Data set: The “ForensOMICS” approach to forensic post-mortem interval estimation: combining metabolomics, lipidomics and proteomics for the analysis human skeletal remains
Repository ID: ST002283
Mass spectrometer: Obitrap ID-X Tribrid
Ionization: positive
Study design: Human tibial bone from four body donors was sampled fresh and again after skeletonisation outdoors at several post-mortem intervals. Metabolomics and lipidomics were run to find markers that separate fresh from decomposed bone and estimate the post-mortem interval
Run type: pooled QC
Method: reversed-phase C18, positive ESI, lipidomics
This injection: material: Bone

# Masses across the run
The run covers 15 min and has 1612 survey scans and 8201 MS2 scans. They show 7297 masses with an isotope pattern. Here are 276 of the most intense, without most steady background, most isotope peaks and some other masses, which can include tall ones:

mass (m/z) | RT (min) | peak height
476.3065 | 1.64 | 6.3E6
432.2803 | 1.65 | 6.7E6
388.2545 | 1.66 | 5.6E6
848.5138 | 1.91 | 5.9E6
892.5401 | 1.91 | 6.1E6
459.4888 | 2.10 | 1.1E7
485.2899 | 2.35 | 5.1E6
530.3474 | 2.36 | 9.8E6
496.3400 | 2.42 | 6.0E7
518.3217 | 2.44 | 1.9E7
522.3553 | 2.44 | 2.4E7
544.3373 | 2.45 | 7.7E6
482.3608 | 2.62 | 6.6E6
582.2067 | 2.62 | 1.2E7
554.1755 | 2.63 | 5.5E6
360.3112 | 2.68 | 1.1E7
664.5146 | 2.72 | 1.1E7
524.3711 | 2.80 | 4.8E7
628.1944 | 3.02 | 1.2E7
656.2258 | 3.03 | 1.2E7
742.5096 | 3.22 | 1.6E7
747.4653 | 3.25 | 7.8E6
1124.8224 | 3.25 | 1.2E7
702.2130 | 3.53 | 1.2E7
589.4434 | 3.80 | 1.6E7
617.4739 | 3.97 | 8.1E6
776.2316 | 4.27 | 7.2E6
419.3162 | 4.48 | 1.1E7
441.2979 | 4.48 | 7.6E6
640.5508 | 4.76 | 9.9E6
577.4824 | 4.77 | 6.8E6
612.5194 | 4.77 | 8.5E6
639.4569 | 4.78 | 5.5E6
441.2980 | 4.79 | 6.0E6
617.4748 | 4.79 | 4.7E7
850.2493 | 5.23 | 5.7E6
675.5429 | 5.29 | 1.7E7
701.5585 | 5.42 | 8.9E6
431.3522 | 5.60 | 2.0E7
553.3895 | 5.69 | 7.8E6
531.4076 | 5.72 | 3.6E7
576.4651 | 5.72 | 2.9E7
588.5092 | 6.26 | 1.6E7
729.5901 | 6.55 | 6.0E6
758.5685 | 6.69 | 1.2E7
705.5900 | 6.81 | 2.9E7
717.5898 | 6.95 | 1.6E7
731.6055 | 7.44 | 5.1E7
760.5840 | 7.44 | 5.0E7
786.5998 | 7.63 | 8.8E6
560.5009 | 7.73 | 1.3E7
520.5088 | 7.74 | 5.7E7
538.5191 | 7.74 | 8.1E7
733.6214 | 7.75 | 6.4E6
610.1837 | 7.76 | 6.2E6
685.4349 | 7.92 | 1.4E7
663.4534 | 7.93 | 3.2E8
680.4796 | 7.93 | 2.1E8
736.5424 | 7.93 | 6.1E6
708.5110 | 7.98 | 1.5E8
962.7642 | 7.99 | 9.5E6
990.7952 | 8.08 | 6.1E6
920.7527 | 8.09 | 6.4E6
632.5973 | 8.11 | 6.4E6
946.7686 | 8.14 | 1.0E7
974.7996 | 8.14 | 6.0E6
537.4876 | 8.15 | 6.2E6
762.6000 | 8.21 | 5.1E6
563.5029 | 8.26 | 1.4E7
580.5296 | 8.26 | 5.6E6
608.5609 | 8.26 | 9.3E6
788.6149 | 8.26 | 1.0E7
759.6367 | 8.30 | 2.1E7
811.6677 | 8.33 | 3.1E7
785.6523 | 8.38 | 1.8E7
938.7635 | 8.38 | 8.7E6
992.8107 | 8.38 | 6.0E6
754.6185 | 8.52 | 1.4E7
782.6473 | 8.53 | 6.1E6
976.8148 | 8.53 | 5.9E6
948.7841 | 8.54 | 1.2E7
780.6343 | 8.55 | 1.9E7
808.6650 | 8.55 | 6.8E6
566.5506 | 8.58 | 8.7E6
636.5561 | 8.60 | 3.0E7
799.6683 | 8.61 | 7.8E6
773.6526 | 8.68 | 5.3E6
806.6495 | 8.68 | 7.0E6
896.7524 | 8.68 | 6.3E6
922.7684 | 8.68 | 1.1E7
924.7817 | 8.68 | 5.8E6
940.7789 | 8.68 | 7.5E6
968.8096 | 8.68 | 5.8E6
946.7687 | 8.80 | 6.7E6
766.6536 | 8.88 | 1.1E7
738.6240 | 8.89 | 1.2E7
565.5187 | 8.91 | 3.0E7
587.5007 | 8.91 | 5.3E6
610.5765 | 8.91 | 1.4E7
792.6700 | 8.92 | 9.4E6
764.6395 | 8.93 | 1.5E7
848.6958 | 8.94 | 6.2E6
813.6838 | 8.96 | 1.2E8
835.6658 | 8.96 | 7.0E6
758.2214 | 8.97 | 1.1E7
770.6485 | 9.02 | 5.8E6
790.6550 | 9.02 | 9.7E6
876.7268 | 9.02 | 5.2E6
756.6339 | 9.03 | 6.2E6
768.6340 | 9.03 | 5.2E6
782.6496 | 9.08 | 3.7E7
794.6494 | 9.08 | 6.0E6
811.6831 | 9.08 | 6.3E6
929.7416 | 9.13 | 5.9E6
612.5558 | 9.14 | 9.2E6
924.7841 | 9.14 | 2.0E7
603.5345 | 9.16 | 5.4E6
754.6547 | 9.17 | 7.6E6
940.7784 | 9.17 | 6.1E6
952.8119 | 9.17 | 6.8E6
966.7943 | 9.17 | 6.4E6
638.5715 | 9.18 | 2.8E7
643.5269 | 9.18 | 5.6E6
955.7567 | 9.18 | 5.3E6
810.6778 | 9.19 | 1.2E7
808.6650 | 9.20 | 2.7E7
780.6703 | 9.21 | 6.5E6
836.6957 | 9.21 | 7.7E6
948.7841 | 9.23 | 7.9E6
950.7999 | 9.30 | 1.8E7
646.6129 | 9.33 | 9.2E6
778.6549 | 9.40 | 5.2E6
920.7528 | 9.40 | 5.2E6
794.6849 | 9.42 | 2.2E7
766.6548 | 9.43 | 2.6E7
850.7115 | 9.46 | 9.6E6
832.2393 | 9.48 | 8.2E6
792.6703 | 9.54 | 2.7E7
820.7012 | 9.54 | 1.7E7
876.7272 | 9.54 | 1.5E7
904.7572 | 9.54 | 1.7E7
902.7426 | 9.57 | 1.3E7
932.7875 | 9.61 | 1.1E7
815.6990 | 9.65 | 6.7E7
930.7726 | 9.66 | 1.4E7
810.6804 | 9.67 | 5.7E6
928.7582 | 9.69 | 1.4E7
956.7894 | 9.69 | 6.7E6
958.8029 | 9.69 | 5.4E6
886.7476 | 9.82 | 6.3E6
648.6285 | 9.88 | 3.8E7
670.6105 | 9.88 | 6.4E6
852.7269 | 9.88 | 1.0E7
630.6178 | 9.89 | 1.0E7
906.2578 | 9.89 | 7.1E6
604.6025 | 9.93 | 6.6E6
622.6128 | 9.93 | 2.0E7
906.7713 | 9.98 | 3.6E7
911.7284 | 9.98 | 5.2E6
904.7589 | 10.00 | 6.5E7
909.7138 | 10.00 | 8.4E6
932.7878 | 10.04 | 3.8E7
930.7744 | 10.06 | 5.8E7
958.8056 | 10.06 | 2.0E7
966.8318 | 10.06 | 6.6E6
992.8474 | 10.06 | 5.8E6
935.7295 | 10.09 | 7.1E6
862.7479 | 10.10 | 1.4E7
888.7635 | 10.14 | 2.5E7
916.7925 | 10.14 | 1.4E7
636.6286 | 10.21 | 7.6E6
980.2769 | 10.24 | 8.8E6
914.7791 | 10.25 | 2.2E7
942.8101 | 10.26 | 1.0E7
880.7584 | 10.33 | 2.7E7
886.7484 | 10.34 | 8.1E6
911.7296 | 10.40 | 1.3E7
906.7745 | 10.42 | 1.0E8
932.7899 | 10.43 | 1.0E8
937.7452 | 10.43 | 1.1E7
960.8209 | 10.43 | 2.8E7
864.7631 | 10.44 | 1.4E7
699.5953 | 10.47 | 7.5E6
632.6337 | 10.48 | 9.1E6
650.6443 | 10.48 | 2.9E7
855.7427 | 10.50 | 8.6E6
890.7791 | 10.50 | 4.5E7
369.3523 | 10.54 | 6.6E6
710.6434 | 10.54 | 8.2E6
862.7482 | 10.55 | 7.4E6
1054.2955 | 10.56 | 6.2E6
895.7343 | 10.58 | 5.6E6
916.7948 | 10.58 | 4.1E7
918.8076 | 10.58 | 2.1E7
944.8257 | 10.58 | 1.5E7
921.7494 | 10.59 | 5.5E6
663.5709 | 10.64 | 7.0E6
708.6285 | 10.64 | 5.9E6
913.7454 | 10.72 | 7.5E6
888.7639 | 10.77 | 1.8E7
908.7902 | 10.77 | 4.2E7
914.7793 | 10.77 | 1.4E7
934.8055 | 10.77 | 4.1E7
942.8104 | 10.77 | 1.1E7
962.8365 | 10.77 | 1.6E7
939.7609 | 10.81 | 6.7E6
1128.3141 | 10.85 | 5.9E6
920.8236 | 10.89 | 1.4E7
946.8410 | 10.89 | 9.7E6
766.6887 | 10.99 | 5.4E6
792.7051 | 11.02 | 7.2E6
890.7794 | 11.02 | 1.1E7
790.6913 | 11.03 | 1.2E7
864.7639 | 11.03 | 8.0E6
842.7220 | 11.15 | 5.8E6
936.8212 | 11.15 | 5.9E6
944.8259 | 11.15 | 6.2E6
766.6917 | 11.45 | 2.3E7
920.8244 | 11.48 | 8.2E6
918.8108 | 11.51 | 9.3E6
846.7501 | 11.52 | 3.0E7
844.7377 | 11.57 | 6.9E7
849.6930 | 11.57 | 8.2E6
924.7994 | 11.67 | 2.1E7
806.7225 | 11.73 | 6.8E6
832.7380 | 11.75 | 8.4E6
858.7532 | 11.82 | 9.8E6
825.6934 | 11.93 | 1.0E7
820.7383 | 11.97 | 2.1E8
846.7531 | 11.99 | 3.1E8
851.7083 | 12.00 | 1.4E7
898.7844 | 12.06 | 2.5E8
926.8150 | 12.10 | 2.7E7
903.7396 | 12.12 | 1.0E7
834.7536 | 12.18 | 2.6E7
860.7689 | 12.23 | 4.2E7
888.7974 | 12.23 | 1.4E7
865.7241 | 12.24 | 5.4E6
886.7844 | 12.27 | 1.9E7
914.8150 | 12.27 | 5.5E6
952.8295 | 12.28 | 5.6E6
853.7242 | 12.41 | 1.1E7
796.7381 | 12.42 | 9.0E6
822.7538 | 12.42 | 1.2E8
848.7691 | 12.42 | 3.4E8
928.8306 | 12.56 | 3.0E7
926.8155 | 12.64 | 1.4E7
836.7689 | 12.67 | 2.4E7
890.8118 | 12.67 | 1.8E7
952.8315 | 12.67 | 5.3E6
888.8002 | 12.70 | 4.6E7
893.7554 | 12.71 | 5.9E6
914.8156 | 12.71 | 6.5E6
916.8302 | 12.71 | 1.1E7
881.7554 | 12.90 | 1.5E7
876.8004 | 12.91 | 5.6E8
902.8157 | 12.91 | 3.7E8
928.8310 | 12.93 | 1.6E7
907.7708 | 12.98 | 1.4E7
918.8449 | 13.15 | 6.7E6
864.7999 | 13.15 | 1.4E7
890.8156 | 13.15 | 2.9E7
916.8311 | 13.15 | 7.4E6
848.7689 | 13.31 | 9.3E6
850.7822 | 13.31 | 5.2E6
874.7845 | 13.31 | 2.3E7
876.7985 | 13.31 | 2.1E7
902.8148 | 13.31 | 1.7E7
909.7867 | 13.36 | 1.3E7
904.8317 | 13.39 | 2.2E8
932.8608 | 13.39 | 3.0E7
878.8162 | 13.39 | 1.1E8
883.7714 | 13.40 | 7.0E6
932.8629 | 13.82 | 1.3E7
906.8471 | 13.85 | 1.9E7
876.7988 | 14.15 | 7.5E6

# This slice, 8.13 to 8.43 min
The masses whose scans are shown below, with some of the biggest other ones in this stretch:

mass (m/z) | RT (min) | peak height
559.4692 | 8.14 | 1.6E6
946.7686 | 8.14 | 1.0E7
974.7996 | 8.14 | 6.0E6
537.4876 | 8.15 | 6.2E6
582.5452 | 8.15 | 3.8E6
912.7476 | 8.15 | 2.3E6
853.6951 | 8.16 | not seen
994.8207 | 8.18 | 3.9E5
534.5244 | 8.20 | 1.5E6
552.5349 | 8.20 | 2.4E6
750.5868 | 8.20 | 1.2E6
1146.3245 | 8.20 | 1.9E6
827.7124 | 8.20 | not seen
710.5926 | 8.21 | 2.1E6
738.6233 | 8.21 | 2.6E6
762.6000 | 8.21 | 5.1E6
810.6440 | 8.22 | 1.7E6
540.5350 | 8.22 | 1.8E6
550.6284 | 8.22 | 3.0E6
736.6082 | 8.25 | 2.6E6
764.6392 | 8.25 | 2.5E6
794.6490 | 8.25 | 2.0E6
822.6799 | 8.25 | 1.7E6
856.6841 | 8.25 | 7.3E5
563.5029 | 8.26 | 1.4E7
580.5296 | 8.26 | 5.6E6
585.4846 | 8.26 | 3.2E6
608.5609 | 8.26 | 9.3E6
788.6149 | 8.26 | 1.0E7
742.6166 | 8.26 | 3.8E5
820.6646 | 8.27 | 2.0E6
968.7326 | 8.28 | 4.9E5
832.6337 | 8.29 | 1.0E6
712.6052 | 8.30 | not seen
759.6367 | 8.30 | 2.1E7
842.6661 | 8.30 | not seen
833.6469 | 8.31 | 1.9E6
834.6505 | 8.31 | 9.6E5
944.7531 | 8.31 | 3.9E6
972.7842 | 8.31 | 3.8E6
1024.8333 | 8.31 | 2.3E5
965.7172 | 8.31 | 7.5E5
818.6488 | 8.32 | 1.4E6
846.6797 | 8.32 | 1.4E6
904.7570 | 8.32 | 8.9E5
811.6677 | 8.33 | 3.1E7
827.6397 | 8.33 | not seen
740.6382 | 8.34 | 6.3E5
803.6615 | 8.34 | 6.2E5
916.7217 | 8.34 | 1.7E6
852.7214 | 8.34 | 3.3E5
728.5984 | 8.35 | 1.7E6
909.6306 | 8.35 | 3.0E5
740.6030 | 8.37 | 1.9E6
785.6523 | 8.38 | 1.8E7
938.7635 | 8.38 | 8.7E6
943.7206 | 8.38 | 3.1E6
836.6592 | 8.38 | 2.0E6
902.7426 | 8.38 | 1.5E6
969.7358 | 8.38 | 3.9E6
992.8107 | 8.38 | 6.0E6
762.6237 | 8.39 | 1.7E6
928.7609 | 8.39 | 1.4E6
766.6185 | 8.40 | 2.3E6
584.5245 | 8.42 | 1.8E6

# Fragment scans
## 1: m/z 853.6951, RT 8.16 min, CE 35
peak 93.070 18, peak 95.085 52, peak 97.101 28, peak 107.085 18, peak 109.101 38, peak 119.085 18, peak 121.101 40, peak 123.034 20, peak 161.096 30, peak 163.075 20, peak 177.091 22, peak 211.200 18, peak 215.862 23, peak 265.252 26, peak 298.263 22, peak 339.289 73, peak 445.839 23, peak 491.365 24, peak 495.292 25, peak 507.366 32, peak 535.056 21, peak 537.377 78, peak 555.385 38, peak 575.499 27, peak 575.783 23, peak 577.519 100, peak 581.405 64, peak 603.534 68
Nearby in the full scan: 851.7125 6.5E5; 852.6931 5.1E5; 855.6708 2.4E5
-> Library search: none. No confident formula. Fragments with one fitting formula: 121.101 C9H13+, 119.085 C9H11+, 109.101 C8H13+, 107.085 C8H11+, 97.101 C7H13+, 95.085 C7H11+, 93.070 C7H9+.

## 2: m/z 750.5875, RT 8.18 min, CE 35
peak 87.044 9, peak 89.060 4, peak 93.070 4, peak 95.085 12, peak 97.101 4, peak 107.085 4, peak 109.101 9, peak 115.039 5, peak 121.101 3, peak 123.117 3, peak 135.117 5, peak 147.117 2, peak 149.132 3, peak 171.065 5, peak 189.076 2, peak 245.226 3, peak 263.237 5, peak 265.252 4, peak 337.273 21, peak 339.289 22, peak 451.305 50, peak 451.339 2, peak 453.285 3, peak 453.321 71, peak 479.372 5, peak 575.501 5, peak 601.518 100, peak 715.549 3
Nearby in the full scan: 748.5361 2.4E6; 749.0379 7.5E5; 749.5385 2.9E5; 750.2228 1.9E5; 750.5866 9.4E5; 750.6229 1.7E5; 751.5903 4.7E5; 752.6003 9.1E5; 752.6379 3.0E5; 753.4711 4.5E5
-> Best ion formula, uncertain: C44H80NO8+.
Fragment ions:
- 87.044: C4H7O2+
- 93.070: C7H9+
- 95.085: C7H11+
- 109.101: C8H13+
- 115.039: C5H7O3+
- 135.117: C10H15+
- 171.065: C8H11O4+
- 263.237: C18H31O+
- 265.252: C18H33O+
- 337.273: C21H37O3+
- 339.289: C21H39O3+
- 451.305: C26H43O6+
- 453.321: C26H45O6+
- 479.372: C29H51O5+
- 575.501: C37H67O4+
- 601.518: C39H69O4+

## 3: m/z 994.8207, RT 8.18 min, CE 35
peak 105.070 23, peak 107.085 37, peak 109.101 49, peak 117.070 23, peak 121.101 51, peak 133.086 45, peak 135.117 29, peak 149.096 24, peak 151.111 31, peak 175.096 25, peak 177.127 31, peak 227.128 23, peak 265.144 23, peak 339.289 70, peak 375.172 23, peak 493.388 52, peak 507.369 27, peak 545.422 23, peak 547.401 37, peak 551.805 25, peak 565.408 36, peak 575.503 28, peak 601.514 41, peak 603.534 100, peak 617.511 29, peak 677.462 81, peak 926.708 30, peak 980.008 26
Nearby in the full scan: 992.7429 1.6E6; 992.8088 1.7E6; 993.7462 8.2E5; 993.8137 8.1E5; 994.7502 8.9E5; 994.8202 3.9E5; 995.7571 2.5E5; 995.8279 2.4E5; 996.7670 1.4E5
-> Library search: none. No confident formula. Fragments with one fitting formula: 151.111 C10H15O+, 149.096 C10H13O+, 135.117 C10H15+, 121.101 C9H13+, 117.070 C9H9+, 109.101 C8H13+, 107.085 C8H11+, 105.070 C8H9+. The spectrum may be mixed.

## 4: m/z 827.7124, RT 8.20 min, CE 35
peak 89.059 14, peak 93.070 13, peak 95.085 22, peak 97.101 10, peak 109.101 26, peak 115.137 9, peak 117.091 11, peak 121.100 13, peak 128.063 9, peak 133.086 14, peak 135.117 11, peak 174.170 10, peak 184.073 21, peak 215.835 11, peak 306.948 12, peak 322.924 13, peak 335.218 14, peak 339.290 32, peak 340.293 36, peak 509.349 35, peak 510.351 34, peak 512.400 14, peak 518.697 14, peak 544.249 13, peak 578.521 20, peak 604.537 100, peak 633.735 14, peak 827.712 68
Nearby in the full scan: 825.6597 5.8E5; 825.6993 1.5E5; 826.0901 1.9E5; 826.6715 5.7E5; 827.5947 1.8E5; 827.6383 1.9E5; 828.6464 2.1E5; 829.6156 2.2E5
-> Best ion formula, uncertain: C53H95O6+.

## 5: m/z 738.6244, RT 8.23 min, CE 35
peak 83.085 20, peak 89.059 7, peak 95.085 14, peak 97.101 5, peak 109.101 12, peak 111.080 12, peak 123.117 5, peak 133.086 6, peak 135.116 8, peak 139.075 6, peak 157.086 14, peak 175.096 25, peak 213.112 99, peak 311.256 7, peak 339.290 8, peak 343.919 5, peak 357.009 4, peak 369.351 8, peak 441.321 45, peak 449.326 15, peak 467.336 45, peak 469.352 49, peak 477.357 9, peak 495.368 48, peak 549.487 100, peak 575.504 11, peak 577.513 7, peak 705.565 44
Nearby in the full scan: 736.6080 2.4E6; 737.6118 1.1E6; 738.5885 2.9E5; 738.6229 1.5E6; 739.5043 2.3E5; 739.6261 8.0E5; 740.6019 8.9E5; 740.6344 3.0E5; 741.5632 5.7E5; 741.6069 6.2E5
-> Best ion formula, uncertain: C44H84NO7+.
Fragment ions:
- 83.085: C6H11+
- 95.085: C7H11+
- 97.101: C7H13+
- 109.101: C8H13+
- 111.080: C7H11O+
- 123.117: C9H15+
- 135.116: C10H15+
- 139.075: C8H11O2+
- 157.086: C8H13O3+
- 175.096: C8H15O4+
- 213.112: C11H17O4+
- 311.256: C19H35O3+
- 339.290: C21H39O3+
- 369.351: C27H45+
- 441.321: C25H45O6+
- 467.336: C27H47O6+
- 469.352: C27H49O6+
- 495.368: C29H51O6+
- 549.487: C35H65O4+
- 575.504: C37H67O4+

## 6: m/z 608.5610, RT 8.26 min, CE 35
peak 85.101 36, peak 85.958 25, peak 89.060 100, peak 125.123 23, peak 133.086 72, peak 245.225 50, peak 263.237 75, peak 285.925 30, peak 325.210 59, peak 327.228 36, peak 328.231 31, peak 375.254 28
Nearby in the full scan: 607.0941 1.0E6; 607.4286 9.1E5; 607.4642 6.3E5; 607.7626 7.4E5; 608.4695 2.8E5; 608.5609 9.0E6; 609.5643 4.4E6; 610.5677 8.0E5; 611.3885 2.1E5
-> Best ion formula, uncertain: C38H74NO4+. This scan alone may not settle the call.
Fragment ions:
- 85.101: C6H13+
- 245.225: C18H29+
- 263.237: C18H31O+

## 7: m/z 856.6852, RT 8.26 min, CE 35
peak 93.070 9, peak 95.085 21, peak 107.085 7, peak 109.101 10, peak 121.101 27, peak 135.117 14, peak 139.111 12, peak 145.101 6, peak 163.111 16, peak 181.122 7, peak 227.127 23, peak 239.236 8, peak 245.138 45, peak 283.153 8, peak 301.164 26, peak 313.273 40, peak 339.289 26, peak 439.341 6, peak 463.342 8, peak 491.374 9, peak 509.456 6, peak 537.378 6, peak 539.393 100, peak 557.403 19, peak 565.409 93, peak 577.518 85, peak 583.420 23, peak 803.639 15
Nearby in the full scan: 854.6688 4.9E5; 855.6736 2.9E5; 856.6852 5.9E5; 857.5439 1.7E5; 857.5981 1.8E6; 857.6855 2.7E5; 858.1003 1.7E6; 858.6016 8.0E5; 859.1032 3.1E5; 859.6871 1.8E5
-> Best ion formula, uncertain: C49H94NO10+.
Fragment ions:
- 93.070: C7H9+
- 95.085: C7H11+
- 107.085: C8H11+
- 109.101: C8H13+
- 121.101: C9H13+
- 135.117: C10H15+
- 139.111: C9H15O+
- 145.101: C11H13+
- 163.111: C11H15O+
- 181.122: C11H17O2+
- 227.127: C12H19O4+
- 239.236: C16H31O+
- 245.138: C12H21O5+
- 283.153: C15H23O5+
- 301.164: C15H25O6+
- 313.273: C19H37O3+
- 339.289: C21H39O3+
- 439.341: C26H47O5+
- 463.342: C28H47O5+
- 509.456: C32H61O4+
- 539.393: C31H55O7+
- 557.403: C31H57O8+
- 577.518: C37H69O4+
- 583.420: C33H59O8+
- 803.639: C49H87O8+

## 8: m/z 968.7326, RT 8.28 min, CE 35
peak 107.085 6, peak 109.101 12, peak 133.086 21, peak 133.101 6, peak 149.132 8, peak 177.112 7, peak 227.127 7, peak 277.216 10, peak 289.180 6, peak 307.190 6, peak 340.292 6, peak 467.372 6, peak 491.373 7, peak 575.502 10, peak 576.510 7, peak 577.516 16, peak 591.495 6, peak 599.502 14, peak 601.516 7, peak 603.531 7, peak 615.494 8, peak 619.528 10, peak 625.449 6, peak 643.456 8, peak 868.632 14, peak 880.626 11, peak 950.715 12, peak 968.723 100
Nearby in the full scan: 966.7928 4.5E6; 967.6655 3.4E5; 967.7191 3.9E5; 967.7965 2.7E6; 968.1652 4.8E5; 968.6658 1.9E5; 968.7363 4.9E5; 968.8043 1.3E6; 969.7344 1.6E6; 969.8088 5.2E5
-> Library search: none. No confident formula. Fragments with one fitting formula: 149.132 C11H17+, 109.101 C8H13+, 107.085 C8H11+. The spectrum may be mixed.

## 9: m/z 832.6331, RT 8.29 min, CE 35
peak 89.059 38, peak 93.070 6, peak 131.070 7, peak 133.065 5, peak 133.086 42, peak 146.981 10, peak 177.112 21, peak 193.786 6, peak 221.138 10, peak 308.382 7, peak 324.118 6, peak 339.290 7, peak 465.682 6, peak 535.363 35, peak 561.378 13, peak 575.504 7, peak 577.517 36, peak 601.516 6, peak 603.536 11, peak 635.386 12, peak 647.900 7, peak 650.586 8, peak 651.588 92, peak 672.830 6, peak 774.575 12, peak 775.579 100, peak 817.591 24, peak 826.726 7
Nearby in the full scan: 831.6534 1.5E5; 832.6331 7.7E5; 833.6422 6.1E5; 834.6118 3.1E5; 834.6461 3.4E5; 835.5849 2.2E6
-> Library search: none. No confident formula. Fragments with one fitting formula: 131.070 C6H11O3+, 93.070 C7H9+, 89.059 C4H9O2+.

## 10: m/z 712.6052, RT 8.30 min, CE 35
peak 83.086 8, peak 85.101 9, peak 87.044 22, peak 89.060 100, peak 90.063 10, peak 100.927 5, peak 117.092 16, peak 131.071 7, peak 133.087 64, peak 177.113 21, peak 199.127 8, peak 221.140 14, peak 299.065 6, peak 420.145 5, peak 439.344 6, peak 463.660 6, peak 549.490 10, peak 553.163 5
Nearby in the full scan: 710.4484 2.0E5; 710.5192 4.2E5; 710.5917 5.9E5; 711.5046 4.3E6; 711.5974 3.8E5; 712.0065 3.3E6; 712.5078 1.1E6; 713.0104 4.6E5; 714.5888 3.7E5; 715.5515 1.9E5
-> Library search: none. No confident formula. Fragments with one fitting formula: 89.060 C4H9O2+, 87.044 C4H7O2+, 85.101 C6H13+, 83.086 C6H11+.

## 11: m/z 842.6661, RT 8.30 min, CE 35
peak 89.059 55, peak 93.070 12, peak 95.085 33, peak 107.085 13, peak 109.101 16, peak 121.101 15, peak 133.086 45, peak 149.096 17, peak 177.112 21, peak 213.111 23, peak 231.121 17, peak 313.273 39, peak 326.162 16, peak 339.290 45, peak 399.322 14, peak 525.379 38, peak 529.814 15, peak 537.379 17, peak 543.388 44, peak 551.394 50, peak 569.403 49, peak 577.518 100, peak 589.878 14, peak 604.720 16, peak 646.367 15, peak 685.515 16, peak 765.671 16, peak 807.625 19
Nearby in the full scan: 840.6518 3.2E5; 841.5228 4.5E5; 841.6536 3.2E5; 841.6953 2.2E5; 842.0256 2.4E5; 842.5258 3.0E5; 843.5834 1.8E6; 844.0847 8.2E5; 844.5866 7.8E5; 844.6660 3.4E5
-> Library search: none. No confident formula. Fragments with one fitting formula: 149.096 C10H13O+, 121.101 C9H13+, 109.101 C8H13+, 107.085 C8H11+, 95.085 C7H11+, 93.070 C7H9+, 89.059 C4H9O2+.

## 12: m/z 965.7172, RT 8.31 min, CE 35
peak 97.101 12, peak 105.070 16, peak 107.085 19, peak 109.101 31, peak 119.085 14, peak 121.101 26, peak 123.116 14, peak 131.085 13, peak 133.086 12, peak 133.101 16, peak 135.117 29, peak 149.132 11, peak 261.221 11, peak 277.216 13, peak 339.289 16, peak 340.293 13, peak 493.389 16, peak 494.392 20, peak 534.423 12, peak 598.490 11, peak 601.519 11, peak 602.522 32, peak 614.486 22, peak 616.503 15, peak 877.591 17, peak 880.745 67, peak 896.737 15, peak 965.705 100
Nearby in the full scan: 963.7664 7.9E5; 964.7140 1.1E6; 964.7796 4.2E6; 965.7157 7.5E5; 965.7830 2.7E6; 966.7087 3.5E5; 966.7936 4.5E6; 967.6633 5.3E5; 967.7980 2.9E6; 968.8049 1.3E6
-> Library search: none. No confident formula. Fragments with one fitting formula: 149.132 C11H17+, 135.117 C10H15+, 131.085 C10H11+, 123.116 C9H15+, 121.101 C9H13+, 119.085 C9H11+, 109.101 C8H13+, 107.085 C8H11+, 105.070 C8H9+, 97.101 C7H13+. The spectrum may be mixed.

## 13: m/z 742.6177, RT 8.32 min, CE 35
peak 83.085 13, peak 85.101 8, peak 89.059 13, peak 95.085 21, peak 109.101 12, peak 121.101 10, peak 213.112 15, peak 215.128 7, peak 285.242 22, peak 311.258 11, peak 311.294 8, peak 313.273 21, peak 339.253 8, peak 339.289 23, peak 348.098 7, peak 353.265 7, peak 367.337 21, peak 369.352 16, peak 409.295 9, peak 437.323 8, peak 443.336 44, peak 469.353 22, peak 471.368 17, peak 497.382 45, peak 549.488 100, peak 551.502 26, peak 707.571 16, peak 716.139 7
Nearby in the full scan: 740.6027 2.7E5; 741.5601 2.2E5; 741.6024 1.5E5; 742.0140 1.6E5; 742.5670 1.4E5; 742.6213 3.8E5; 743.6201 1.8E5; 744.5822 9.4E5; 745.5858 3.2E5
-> Ion C43H84NO8+, likely [M+NH4]+ of C43H80O8; structure open. Class: Glycerolipids.
Fragment ions:
- 83.085: C6H11+
- 85.101: C6H13+
- 95.085: C7H11+
- 109.101: C8H13+
- 121.101: C9H13+
- 213.112: C11H17O4+
- 215.128: C11H19O4+
- 285.242: C17H33O3+
- 311.258: C19H35O3+
- 311.294: C20H39O2+
- 313.273: C19H37O3+
- 339.253: C20H35O4+
- 339.289: C21H39O3+
- 367.337: C27H43+
- 369.352: C27H45+
- 443.336: C25H47O6+
- 469.353: C27H49O6+
- 471.368: C27H51O6+
- 497.382: C29H53O6+
- 549.488: C35H65O4+
- 551.502: C35H67O4+

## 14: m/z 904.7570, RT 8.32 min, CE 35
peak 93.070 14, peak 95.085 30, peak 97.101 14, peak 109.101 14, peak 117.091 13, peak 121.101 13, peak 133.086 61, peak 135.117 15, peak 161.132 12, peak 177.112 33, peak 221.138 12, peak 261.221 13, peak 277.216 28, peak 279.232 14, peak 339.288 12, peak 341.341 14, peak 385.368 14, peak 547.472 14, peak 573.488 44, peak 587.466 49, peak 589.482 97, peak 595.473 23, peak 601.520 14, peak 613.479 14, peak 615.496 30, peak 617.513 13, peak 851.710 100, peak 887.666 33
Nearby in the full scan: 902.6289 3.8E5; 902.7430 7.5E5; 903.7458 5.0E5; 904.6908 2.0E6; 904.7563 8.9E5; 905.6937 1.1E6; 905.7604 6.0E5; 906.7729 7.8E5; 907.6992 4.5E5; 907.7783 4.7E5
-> Best ion formula, uncertain: C55H102NO8+. The spectrum may be mixed.
Fragment ions:
- 93.070: C7H9+
- 95.085: C7H11+
- 97.101: C7H13+
- 109.101: C8H13+
- 117.091: C6H13O2+
- 121.101: C9H13+
- 135.117: C10H15+
- 161.132: C12H17+
- 261.221: C18H29O+
- 277.216: C18H29O2+
- 279.232: C18H31O2+
- 339.288: C21H39O3+
- 341.341: C22H45O2+
- 385.368: C24H49O3+
- 547.472: C35H63O4+
- 573.488: C37H65O4+
- 587.466: C37H63O5+
- 589.482: C37H65O5+
- 601.520: C39H69O4+
- 615.496: C39H67O5+
- 617.513: C39H69O5+
- 851.710: C55H95O6+

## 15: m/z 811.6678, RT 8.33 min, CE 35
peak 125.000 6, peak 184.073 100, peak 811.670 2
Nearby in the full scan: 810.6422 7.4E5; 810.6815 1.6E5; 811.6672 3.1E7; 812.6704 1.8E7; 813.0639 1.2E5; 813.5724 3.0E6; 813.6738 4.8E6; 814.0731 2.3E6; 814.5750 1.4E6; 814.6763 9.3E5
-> Ion C47H92N2O6P+, likely [M+H]+ of C47H91N2O6P; structure open. Class: Sphingolipids.
Fragment ions:
- 125.000: C2H6O4P+
- 184.073: C5H15NO4P+
- 811.670: C47H92N2O6P+ (precursor)

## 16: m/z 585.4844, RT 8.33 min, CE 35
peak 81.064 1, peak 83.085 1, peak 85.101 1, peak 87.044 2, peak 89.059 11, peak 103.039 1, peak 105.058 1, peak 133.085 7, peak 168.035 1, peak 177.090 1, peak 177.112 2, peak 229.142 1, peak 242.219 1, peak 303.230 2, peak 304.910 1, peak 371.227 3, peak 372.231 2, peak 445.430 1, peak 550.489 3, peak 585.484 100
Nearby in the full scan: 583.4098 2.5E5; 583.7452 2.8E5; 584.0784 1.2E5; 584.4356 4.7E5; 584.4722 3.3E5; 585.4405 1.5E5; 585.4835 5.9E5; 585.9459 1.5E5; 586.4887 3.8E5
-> Best ion formula, uncertain: C36H66NaO4+. Another ion of the same compound would help confirm this.
Fragment ions:
- 83.085: C6H11+
- 85.101: C6H13+
- 87.044: C4H7O2+
- 103.039: C4H7O3+
- 177.090: C11H13O2+
- 303.230: C18H32NaO2+
- 585.484: C36H66NaO4+ (precursor)

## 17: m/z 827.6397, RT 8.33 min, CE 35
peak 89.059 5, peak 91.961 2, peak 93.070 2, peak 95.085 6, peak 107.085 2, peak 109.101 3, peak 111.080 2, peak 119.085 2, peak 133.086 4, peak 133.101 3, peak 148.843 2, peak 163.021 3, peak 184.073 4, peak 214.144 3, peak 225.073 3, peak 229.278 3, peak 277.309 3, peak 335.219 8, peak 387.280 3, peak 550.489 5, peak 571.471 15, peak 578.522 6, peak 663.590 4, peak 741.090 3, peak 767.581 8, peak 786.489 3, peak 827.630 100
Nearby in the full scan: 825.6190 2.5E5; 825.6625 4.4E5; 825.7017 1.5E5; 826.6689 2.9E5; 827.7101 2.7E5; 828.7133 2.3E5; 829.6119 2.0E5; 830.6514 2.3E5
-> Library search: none. No confident formula. Fragments with one fitting formula: 119.085 C9H11+, 109.101 C8H13+, 107.085 C8H11+, 95.085 C7H11+, 93.070 C7H9+, 89.059 C4H9O2+.

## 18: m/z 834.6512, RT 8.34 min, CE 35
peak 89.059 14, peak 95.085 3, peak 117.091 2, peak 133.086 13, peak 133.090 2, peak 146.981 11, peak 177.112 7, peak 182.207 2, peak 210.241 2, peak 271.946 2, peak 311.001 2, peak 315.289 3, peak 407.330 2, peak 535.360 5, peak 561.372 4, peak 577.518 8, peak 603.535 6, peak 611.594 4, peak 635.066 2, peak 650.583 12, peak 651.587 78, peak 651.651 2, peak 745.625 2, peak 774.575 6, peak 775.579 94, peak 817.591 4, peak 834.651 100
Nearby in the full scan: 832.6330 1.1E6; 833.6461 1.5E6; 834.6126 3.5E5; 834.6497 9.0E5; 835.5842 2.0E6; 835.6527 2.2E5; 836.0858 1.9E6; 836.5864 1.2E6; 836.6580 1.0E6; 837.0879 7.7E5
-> Ion formula C47H91N2NaO6P+; adduct and structure open. What was isolated is the M+1 isotope of that ion.

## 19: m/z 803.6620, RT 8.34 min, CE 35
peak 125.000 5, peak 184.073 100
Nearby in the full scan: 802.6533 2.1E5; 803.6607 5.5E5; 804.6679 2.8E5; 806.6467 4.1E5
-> Best ion formula, uncertain: C45H92N2O7P+.
Fragment ions:
- 125.000: C2H6O4P+
- 184.073: C5H15NO4P+

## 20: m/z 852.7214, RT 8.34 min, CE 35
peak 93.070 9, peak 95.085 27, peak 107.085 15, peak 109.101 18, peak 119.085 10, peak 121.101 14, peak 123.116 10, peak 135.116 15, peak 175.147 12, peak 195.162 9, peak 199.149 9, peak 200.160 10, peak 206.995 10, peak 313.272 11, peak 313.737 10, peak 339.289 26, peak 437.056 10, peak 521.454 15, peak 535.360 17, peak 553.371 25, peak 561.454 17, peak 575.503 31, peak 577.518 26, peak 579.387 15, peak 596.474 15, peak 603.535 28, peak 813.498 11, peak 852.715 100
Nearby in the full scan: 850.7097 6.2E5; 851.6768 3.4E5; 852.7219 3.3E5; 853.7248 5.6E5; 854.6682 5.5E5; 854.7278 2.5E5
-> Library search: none. No confident formula. Fragments with one fitting formula: 135.116 C10H15+, 123.116 C9H15+, 121.101 C9H13+, 119.085 C9H11+, 109.101 C8H13+, 107.085 C8H11+, 95.085 C7H11+, 93.070 C7H9+.

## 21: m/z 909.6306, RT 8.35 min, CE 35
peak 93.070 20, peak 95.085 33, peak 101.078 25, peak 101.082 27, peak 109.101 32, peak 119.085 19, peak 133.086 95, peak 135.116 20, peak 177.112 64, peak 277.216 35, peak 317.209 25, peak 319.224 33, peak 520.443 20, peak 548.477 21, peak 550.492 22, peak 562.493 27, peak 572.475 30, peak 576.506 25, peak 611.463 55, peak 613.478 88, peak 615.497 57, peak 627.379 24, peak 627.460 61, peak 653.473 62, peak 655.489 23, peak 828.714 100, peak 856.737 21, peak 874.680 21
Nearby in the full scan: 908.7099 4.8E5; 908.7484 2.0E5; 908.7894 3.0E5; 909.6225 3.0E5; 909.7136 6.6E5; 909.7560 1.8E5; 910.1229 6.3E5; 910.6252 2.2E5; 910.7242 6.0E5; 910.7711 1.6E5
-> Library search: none. No confident formula. Fragments with one fitting formula: 135.116 C10H15+, 119.085 C9H11+, 109.101 C8H13+, 101.082 C3H9N4+, 95.085 C7H11+, 93.070 C7H9+. The spectrum may be mixed.

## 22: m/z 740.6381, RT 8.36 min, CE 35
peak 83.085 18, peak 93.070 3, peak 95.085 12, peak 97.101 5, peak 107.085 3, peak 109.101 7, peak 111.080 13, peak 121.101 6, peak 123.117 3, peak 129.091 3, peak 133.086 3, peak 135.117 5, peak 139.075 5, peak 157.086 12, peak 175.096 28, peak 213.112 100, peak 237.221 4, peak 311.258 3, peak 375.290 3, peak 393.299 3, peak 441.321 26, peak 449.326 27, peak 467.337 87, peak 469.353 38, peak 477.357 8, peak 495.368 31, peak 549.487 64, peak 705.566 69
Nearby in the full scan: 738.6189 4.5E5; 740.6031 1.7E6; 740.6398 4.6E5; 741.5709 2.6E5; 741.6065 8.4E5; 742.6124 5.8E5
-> Ion formula C44H86NO7+; adduct and structure open. Class: Glycerolipids. This scan alone may not settle the call. The spectrum may be mixed.
Fragment ions:
- 83.085: C6H11+
- 95.085: C7H11+
- 97.101: C7H13+
- 109.101: C8H13+
- 111.080: C7H11O+
- 121.101: C9H13+
- 135.117: C10H15+
- 139.075: C8H11O2+
- 157.086: C8H13O3+
- 175.096: C8H15O4+
- 213.112: C11H17O4+
- 237.221: C16H29O+
- 441.321: C25H45O6+
- 469.353: C27H49O6+
- 549.487: C35H65O4+

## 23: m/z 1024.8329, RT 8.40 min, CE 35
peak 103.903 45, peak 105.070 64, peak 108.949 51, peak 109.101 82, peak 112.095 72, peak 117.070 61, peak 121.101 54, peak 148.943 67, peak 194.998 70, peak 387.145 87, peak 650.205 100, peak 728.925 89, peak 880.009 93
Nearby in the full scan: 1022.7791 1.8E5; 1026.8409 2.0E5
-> Ion formula C67H110NO6+; adduct and structure open.

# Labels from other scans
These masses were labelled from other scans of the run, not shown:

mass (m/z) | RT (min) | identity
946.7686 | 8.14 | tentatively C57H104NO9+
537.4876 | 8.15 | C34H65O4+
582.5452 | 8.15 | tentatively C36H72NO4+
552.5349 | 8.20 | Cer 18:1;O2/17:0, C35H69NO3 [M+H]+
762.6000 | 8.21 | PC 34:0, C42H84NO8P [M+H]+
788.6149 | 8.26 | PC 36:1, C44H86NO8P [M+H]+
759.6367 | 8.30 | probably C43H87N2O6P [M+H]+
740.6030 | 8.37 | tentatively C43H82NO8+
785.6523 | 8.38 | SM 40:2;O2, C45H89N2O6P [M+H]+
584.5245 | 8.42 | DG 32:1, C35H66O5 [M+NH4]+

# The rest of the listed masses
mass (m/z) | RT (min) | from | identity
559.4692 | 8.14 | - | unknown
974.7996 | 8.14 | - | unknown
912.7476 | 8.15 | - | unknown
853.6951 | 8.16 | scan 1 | unknown
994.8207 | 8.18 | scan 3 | unknown
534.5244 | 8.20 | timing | probably [M+H-H2O]+ of the molecule that gives 552.5349 (Cer 18:1;O2/17:0)
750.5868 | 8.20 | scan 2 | tentatively C44H80NO8+
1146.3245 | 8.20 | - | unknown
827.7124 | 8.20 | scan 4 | tentatively C53H95O6+ (not in the survey scan, so doubtful)
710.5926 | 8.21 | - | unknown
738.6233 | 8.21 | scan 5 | tentatively C44H84NO7+
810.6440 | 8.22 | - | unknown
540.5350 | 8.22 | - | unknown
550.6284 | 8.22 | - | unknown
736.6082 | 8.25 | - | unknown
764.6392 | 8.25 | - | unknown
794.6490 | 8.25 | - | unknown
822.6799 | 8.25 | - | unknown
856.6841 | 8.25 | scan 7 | tentatively C49H94NO10+
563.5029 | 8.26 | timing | probably [M+H]+ of the molecule that gives 585.4846 (tentatively C36H66O4)
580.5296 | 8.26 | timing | probably [M+NH4]+ of the molecule that gives 585.4846 (tentatively C36H66O4)
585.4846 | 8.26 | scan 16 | tentatively C36H66NaO4+, which with 563.5029 and 580.5296 fits [M+Na]+ of C36H66O4
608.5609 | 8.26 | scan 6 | tentatively C38H74NO4+
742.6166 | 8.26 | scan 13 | probably C43H80O8 [M+NH4]+
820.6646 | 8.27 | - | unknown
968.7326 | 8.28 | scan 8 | unknown
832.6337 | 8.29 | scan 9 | unknown
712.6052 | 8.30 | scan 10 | unknown
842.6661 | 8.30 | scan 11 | unknown
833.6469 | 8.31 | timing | probably [M+Na]+ of the molecule that gives 811.6677 (C47H91N2O6P)
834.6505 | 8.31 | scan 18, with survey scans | probably an isotope peak of 833.6469
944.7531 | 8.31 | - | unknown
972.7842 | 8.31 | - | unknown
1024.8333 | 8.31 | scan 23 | probably C67H110NO6+
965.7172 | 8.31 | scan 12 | unknown
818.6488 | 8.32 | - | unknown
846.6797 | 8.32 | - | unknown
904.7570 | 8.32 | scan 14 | tentatively C55H102NO8+ (the spectrum may be mixed)
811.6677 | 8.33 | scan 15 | probably C47H91N2O6P [M+H]+
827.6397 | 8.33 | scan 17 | unknown
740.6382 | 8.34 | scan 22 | probably C44H86NO7+ (the spectrum may be mixed)
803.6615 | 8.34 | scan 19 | tentatively C45H92N2O7P+
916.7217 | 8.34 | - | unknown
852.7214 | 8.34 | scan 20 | unknown
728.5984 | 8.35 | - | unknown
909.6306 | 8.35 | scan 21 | unknown
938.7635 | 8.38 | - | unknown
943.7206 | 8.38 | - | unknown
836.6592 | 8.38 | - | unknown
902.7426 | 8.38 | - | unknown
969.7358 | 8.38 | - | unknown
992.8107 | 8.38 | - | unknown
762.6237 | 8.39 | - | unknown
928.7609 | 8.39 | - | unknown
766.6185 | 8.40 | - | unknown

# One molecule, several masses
- At 8.20 min, 2 masses probably come from one molecule, Cer 18:1;O2/17:0 (C35H69NO3): 552.5349 [M+H]+ and 534.5244 [M+H-H2O]+.
- At 8.26 min, 3 masses probably come from one molecule, C36H66O4: 585.4846 [M+Na]+, 563.5029 [M+H]+ and 580.5296 [M+NH4]+.
- At 8.33 min, 2 masses probably come from one molecule, C47H91N2O6P: 811.6677 [M+H]+ and 833.6469 [M+Na]+.